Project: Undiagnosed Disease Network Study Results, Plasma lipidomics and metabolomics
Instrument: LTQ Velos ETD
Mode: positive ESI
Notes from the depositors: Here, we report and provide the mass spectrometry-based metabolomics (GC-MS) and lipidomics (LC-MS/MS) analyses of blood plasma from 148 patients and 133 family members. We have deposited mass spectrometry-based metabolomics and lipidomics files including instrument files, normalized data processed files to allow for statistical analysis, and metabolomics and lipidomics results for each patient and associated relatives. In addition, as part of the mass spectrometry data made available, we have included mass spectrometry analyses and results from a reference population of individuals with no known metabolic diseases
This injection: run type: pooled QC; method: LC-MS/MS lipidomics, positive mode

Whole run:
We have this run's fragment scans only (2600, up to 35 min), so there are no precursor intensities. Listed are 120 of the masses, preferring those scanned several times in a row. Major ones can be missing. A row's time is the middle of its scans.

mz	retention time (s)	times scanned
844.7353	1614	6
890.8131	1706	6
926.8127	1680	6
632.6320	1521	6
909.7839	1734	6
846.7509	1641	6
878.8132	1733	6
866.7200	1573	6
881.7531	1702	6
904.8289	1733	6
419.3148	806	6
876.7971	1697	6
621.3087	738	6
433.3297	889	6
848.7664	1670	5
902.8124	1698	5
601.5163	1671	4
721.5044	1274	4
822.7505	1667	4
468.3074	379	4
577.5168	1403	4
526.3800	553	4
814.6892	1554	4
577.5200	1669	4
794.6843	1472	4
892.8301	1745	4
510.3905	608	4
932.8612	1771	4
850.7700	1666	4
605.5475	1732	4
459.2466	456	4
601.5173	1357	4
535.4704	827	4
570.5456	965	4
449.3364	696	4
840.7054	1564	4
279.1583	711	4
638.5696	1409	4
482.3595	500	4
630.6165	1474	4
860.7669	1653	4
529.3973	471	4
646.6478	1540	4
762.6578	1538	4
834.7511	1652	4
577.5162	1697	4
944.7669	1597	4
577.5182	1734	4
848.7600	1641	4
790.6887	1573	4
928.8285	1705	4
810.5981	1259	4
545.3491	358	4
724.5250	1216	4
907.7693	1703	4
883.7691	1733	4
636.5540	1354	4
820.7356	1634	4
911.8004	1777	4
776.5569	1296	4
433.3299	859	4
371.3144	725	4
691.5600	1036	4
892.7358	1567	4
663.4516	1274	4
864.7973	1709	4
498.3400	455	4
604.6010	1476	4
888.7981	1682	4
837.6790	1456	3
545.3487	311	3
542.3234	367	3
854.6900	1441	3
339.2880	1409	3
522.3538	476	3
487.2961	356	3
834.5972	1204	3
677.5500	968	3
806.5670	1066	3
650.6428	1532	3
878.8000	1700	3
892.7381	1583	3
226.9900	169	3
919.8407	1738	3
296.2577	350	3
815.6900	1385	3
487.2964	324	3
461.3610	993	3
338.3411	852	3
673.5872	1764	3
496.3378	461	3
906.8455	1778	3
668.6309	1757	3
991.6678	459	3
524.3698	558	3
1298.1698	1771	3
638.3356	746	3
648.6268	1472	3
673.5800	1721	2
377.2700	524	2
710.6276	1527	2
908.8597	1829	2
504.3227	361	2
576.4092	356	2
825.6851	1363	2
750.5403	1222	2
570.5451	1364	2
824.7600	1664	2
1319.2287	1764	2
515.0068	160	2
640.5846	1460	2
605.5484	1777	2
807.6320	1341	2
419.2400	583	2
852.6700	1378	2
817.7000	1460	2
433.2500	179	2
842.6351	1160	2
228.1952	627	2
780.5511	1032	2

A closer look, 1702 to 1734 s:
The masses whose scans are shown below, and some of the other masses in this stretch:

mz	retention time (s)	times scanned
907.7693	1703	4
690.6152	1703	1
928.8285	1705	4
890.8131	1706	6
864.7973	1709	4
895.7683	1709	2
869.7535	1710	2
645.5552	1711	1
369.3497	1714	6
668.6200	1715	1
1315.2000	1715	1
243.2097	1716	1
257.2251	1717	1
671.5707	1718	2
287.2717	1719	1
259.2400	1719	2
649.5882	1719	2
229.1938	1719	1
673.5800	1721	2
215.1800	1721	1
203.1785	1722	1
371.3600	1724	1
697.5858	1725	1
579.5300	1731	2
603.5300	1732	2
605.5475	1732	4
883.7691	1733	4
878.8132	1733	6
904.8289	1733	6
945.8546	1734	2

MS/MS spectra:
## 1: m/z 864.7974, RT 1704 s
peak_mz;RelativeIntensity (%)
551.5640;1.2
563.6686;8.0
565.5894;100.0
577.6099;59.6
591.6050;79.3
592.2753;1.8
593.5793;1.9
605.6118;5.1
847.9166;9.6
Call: Tentative composition C54H106NO6+.
Peak formulas, by exact mass:
m/z 565.5894 C38H77O2+
m/z 591.6050 C40H79O2+

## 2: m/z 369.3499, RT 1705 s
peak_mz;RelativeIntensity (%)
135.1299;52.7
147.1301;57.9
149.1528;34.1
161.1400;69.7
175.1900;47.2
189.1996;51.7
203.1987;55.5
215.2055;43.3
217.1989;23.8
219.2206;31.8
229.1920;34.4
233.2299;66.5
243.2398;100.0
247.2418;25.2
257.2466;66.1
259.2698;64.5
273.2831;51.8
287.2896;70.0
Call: Tentative composition C27H45+. This scan alone may not settle the call. Much of the strong signal is not assigned to this ion.

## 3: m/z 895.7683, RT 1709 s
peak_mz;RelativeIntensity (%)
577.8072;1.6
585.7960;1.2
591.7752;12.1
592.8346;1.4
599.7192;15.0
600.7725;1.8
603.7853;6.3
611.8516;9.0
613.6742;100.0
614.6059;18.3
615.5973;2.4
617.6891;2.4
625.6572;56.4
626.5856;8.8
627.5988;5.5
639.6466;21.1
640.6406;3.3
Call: The ion is C56H104NaO6+. This scan alone may not settle the call.

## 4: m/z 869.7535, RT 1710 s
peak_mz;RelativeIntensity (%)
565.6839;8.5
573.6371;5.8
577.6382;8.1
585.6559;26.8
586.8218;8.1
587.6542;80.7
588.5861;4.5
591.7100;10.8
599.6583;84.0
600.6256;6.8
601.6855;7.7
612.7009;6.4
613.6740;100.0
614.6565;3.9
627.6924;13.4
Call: The ion is C54H102NaO6+. This scan alone may not settle the call.

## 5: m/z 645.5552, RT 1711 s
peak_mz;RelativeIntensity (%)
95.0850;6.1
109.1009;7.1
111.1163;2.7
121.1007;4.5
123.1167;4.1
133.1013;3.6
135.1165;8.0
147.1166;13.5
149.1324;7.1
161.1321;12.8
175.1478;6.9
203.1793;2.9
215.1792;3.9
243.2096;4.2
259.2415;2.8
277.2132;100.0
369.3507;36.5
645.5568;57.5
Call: A weak lead: CE 16:1, C43H74O2, [M+Na]+. Estimated probability 0.61.
Peak formulas, by exact mass:
m/z 95.0850 C7H11+
m/z 109.1009 C8H13+
m/z 121.1007 C9H13+
m/z 123.1167 C9H15+
m/z 135.1165 C10H15+
m/z 147.1166 C11H15+
m/z 149.1324 C11H17+
m/z 161.1321 C12H17+
m/z 175.1478 C13H19+
m/z 243.2096 C18H27+
m/z 277.2132 C16H30NaO2+
m/z 369.3507 C27H45+
m/z 645.5568 C43H74NaO2+ (precursor)

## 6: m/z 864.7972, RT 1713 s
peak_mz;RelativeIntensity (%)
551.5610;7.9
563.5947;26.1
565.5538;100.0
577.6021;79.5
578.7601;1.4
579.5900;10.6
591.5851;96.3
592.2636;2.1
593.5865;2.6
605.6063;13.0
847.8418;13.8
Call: Tentative composition C54H106NO6+. This scan alone may not settle the call.

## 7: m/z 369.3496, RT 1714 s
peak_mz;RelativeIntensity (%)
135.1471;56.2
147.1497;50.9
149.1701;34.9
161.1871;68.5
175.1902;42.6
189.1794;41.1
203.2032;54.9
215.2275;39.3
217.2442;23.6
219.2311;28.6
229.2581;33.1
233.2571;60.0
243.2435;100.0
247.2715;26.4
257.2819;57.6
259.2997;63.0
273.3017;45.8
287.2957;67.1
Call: The ion is C27H45+. This scan alone may not settle the call. Much of the strong signal is not assigned to this ion.

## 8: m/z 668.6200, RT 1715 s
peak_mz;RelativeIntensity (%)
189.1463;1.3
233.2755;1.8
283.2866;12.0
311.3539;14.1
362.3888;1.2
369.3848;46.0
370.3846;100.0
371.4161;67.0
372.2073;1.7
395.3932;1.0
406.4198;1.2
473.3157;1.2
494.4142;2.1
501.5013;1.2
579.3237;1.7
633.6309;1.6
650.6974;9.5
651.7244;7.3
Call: Tentative composition C41H82NO5+. This scan alone may not settle the call. Much of the strong signal is not assigned to this ion.

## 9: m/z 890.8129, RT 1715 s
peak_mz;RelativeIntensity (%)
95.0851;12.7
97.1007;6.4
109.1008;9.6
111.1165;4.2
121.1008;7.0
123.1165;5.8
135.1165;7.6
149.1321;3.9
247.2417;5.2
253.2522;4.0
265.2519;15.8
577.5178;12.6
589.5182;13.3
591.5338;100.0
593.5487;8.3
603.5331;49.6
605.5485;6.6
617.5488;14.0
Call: Lipid: TG 53:2 (C56H104O6, [M+NH4]+).
Peak formulas, by exact mass:
m/z 95.0851 C7H11+
m/z 97.1007 C7H13+
m/z 109.1008 C8H13+
m/z 111.1165 C8H15+
m/z 121.1008 C9H13+
m/z 123.1165 C9H15+
m/z 135.1165 C10H15+
m/z 247.2417 C18H31+
m/z 265.2519 C18H33O+
m/z 577.5178 C37H69O4+
m/z 589.5182 C38H69O4+
m/z 591.5338 C38H71O4+
m/z 593.5487 C38H73O4+
m/z 603.5331 C39H71O4+
m/z 605.5485 C39H73O4+
m/z 617.5488 C40H73O4+

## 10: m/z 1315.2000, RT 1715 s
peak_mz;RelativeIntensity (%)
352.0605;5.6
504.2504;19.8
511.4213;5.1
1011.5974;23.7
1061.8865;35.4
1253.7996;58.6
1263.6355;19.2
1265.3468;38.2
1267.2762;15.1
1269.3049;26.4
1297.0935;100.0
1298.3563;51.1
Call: The ion is C90H156NO4+. Another ion of the same compound would help confirm this.

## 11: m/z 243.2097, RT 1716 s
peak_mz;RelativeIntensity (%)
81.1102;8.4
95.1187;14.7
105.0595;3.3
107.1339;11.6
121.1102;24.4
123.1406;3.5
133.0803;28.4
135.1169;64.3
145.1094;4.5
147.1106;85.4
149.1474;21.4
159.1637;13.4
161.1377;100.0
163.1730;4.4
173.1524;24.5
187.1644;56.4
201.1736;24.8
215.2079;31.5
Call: The ion is C18H27+. This scan alone may not settle the call. Much of the strong signal is not assigned to this ion.

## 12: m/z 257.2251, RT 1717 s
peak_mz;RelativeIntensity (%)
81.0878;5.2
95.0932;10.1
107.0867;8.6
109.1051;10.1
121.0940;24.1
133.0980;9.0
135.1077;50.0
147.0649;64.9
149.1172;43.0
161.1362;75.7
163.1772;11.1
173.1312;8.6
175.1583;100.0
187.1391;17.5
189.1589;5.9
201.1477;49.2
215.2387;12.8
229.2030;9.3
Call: The ion is C19H29+. This scan alone may not settle the call. Much of the strong signal is not assigned to this ion.

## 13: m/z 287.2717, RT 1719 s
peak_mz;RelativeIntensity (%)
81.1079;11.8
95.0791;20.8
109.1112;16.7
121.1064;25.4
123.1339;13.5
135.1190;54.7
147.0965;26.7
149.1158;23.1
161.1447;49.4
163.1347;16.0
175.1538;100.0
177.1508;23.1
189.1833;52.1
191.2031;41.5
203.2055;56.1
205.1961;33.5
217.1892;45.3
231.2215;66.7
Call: The ion is C21H35+. This scan alone may not settle the call. Much of the strong signal is not assigned to this ion.

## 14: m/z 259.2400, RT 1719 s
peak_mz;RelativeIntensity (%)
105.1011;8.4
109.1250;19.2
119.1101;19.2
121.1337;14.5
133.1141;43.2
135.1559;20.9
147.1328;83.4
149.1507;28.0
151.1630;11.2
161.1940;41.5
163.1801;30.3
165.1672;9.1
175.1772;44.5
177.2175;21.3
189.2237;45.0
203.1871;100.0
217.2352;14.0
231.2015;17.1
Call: The ion is C19H31+. This scan alone may not settle the call. Much of the strong signal is not assigned to this ion.

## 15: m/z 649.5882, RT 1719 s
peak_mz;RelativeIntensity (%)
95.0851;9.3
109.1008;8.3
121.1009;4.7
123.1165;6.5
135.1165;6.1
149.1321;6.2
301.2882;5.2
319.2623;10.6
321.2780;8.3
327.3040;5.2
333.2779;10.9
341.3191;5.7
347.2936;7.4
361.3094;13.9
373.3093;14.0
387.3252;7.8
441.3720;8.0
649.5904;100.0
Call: A weak lead: CE 18:2, C45H76O2, [M+H]+. Estimated probability 0.51.
Peak formulas, by exact mass:
m/z 95.0851 C7H11+
m/z 109.1008 C8H13+
m/z 121.1009 C9H13+
m/z 123.1165 C9H15+
m/z 135.1165 C10H15+
m/z 149.1321 C11H17+
m/z 301.2882 C22H37+
m/z 319.2623 C21H35O2+
m/z 321.2780 C21H37O2+
m/z 327.3040 C24H39+
m/z 333.2779 C22H37O2+
m/z 341.3191 C25H41+
m/z 347.2936 C23H39O2+
m/z 361.3094 C24H41O2+
m/z 373.3093 C25H41O2+
m/z 387.3252 C26H43O2+
m/z 441.3720 C30H49O2+
m/z 649.5904 C45H77O2+ (precursor)

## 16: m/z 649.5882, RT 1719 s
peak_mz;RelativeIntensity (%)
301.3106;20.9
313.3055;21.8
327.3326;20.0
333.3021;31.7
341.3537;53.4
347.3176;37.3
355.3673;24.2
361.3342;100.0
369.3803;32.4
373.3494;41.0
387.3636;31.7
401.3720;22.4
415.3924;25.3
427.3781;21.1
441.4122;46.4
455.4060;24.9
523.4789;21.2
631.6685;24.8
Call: Tentative composition C45H77O2+. This scan alone may not settle the call. Much of the strong signal is not assigned to this ion.

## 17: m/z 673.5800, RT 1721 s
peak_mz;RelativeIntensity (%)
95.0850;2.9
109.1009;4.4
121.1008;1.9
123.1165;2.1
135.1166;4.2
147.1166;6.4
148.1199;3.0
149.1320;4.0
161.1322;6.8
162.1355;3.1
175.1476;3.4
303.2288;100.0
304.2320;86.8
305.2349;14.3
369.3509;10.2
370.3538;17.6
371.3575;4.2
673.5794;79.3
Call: Tentative composition C45H76NaO2+. What was isolated is the M+2 isotope of that ion.

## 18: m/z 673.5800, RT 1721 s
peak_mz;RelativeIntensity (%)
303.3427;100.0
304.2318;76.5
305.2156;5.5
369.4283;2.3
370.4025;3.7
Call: Tentative composition C45H76NaO2+. What was isolated is the M+2 isotope of that ion.

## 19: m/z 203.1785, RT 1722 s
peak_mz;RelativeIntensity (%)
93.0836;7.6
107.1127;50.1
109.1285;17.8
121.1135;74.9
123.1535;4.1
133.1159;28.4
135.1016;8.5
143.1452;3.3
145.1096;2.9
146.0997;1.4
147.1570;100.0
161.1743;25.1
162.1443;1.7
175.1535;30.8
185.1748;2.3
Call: Tentative composition C15H23+. This scan alone may not settle the call. Much of the strong signal is not assigned to this ion.

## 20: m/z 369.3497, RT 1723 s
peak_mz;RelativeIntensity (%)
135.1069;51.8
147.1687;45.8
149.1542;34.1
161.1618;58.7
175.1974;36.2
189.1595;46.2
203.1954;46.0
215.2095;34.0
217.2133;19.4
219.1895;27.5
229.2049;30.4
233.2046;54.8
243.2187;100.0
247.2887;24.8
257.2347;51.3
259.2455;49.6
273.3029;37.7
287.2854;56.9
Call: The ion is C27H45+. This scan alone may not settle the call. Much of the strong signal is not assigned to this ion.

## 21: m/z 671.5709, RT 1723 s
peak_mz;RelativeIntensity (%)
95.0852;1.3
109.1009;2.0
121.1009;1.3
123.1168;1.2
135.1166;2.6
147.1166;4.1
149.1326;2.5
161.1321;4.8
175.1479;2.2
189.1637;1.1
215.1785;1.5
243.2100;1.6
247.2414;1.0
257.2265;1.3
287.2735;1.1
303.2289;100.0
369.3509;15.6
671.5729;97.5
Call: Comes out with scan 15, and together they fit one molecule, C45H76O2, as [M+H]+ there and [M+Na]+ here. A weak lead: CE 18:2, C45H76O2, [M+Na]+. Estimated probability 0.58.
Peak formulas, by exact mass:
m/z 147.1166 C11H15+
m/z 161.1321 C12H17+
m/z 303.2289 C18H32NaO2+
m/z 369.3509 C27H45+
m/z 671.5729 C45H76NaO2+ (precursor)

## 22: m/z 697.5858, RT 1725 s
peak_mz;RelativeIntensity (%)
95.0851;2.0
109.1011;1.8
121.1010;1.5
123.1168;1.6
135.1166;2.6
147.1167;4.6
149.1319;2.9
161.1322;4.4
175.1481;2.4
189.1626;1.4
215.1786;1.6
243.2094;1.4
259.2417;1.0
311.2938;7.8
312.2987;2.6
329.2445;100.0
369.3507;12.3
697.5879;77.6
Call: C47H78NaO2+; most likely C47H78O2 as [M+Na]+. No structure assigned. Estimated probability 0.95. Likely class: Steroids and steroid derivatives.
Peak formulas, by exact mass:
m/z 147.1167 C11H15+
m/z 161.1322 C12H17+
m/z 311.2938 C20H39O2+
m/z 329.2445 C20H34NaO2+
m/z 369.3507 C27H45+
m/z 697.5879 C47H78NaO2+ (precursor)

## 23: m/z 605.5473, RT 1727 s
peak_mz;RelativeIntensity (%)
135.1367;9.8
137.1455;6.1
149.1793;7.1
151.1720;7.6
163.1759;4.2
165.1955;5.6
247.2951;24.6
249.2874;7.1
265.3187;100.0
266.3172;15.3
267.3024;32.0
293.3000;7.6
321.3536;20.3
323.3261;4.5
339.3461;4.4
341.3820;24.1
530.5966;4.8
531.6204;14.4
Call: The ion is C39H73O4+. This scan alone may not settle the call.

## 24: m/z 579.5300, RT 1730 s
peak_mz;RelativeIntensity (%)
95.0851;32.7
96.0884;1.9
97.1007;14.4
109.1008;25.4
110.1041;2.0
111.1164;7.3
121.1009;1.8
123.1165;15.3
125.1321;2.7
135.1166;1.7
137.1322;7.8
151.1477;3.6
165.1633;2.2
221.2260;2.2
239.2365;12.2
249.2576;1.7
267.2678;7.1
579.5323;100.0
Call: Tentative composition C37H71O4+.
Peak formulas, by exact mass:
m/z 95.0851 C7H11+
m/z 97.1007 C7H13+
m/z 109.1008 C8H13+
m/z 111.1164 C8H15+
m/z 121.1009 C9H13+
m/z 123.1165 C9H15+
m/z 125.1321 C9H17+
m/z 135.1166 C10H15+
m/z 137.1322 C10H17+
m/z 151.1477 C11H19+
m/z 165.1633 C12H21+
m/z 221.2260 C16H29+
m/z 239.2365 C16H31O+
m/z 249.2576 C18H33+
m/z 267.2678 C18H35O+
m/z 579.5323 C37H71O4+ (precursor)

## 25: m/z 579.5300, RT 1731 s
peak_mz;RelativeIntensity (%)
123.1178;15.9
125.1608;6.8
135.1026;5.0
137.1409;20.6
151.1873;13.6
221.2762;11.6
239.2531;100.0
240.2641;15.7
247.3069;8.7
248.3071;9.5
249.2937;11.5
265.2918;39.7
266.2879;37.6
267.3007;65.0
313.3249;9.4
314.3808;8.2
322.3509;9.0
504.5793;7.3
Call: The ion is C37H71O4+. This scan alone may not settle the call.

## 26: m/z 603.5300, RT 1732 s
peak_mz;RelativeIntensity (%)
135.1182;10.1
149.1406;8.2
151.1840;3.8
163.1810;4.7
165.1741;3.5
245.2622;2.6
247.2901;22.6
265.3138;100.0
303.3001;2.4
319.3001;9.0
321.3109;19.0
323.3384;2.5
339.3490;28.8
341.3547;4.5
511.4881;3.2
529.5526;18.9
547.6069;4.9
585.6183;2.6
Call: The ion is C39H71O4+. This scan alone may not settle the call.

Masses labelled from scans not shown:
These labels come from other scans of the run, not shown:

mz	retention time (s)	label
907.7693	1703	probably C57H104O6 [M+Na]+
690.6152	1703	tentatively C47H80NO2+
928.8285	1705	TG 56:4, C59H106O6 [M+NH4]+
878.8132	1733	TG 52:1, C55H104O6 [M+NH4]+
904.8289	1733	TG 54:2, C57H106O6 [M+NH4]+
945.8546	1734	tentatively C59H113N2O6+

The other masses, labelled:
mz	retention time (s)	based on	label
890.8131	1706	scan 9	TG 53:2, C56H104O6 [M+NH4]+
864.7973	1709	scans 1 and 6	tentatively C54H106NO6+
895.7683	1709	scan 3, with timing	probably [M+Na]+ of the molecule that gives 890.8131 (TG 53:2)
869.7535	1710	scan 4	probably C54H102NaO6+
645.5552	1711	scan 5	tentatively CE 16:1, C43H74O2 [M+Na]+
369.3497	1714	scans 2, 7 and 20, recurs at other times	tentatively C27H45+ (the spectrum may be mixed) (perhaps background, or a peak's tail)
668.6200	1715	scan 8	tentatively C41H82NO5+ (the spectrum may be mixed)
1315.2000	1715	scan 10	probably C90H156NO4+
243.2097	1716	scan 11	probably C18H27+ (the spectrum may be mixed)
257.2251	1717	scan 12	probably C19H29+ (the spectrum may be mixed)
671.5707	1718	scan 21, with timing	probably [M+Na]+ of the molecule that gives 649.5882 (tentatively CE 18:2)
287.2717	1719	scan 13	probably C21H35+ (the spectrum may be mixed)
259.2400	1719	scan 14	probably C19H31+ (the spectrum may be mixed)
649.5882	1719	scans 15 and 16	tentatively CE 18:2, C45H76O2 [M+H]+
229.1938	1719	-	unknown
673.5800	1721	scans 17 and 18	perhaps an isotope peak of C45H76NaO2+
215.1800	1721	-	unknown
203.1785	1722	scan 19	tentatively C15H23+ (the spectrum may be mixed)
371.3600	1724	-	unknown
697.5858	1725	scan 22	probably C47H78O2 [M+Na]+
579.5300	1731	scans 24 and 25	tentatively C37H71O4+
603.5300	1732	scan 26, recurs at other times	probably C39H71O4+ (perhaps background, or a peak's tail)
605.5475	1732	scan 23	probably C39H73O4+
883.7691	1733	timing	probably [M+Na]+ of the molecule that gives 878.8132 (TG 52:1)

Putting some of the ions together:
- At 1706 s, 2 masses probably come from one molecule, TG 53:2 (C56H104O6): 890.8131 [M+NH4]+ and 895.7683 [M+Na]+.
- At 1719 s, 2 masses probably come from one molecule, tentatively CE 18:2 (C45H76O2): 649.5882 [M+H]+ and 671.5707 [M+Na]+.
- At 1733 s, 2 masses probably come from one molecule, TG 52:1 (C55H104O6): 878.8132 [M+NH4]+ and 883.7691 [M+Na]+.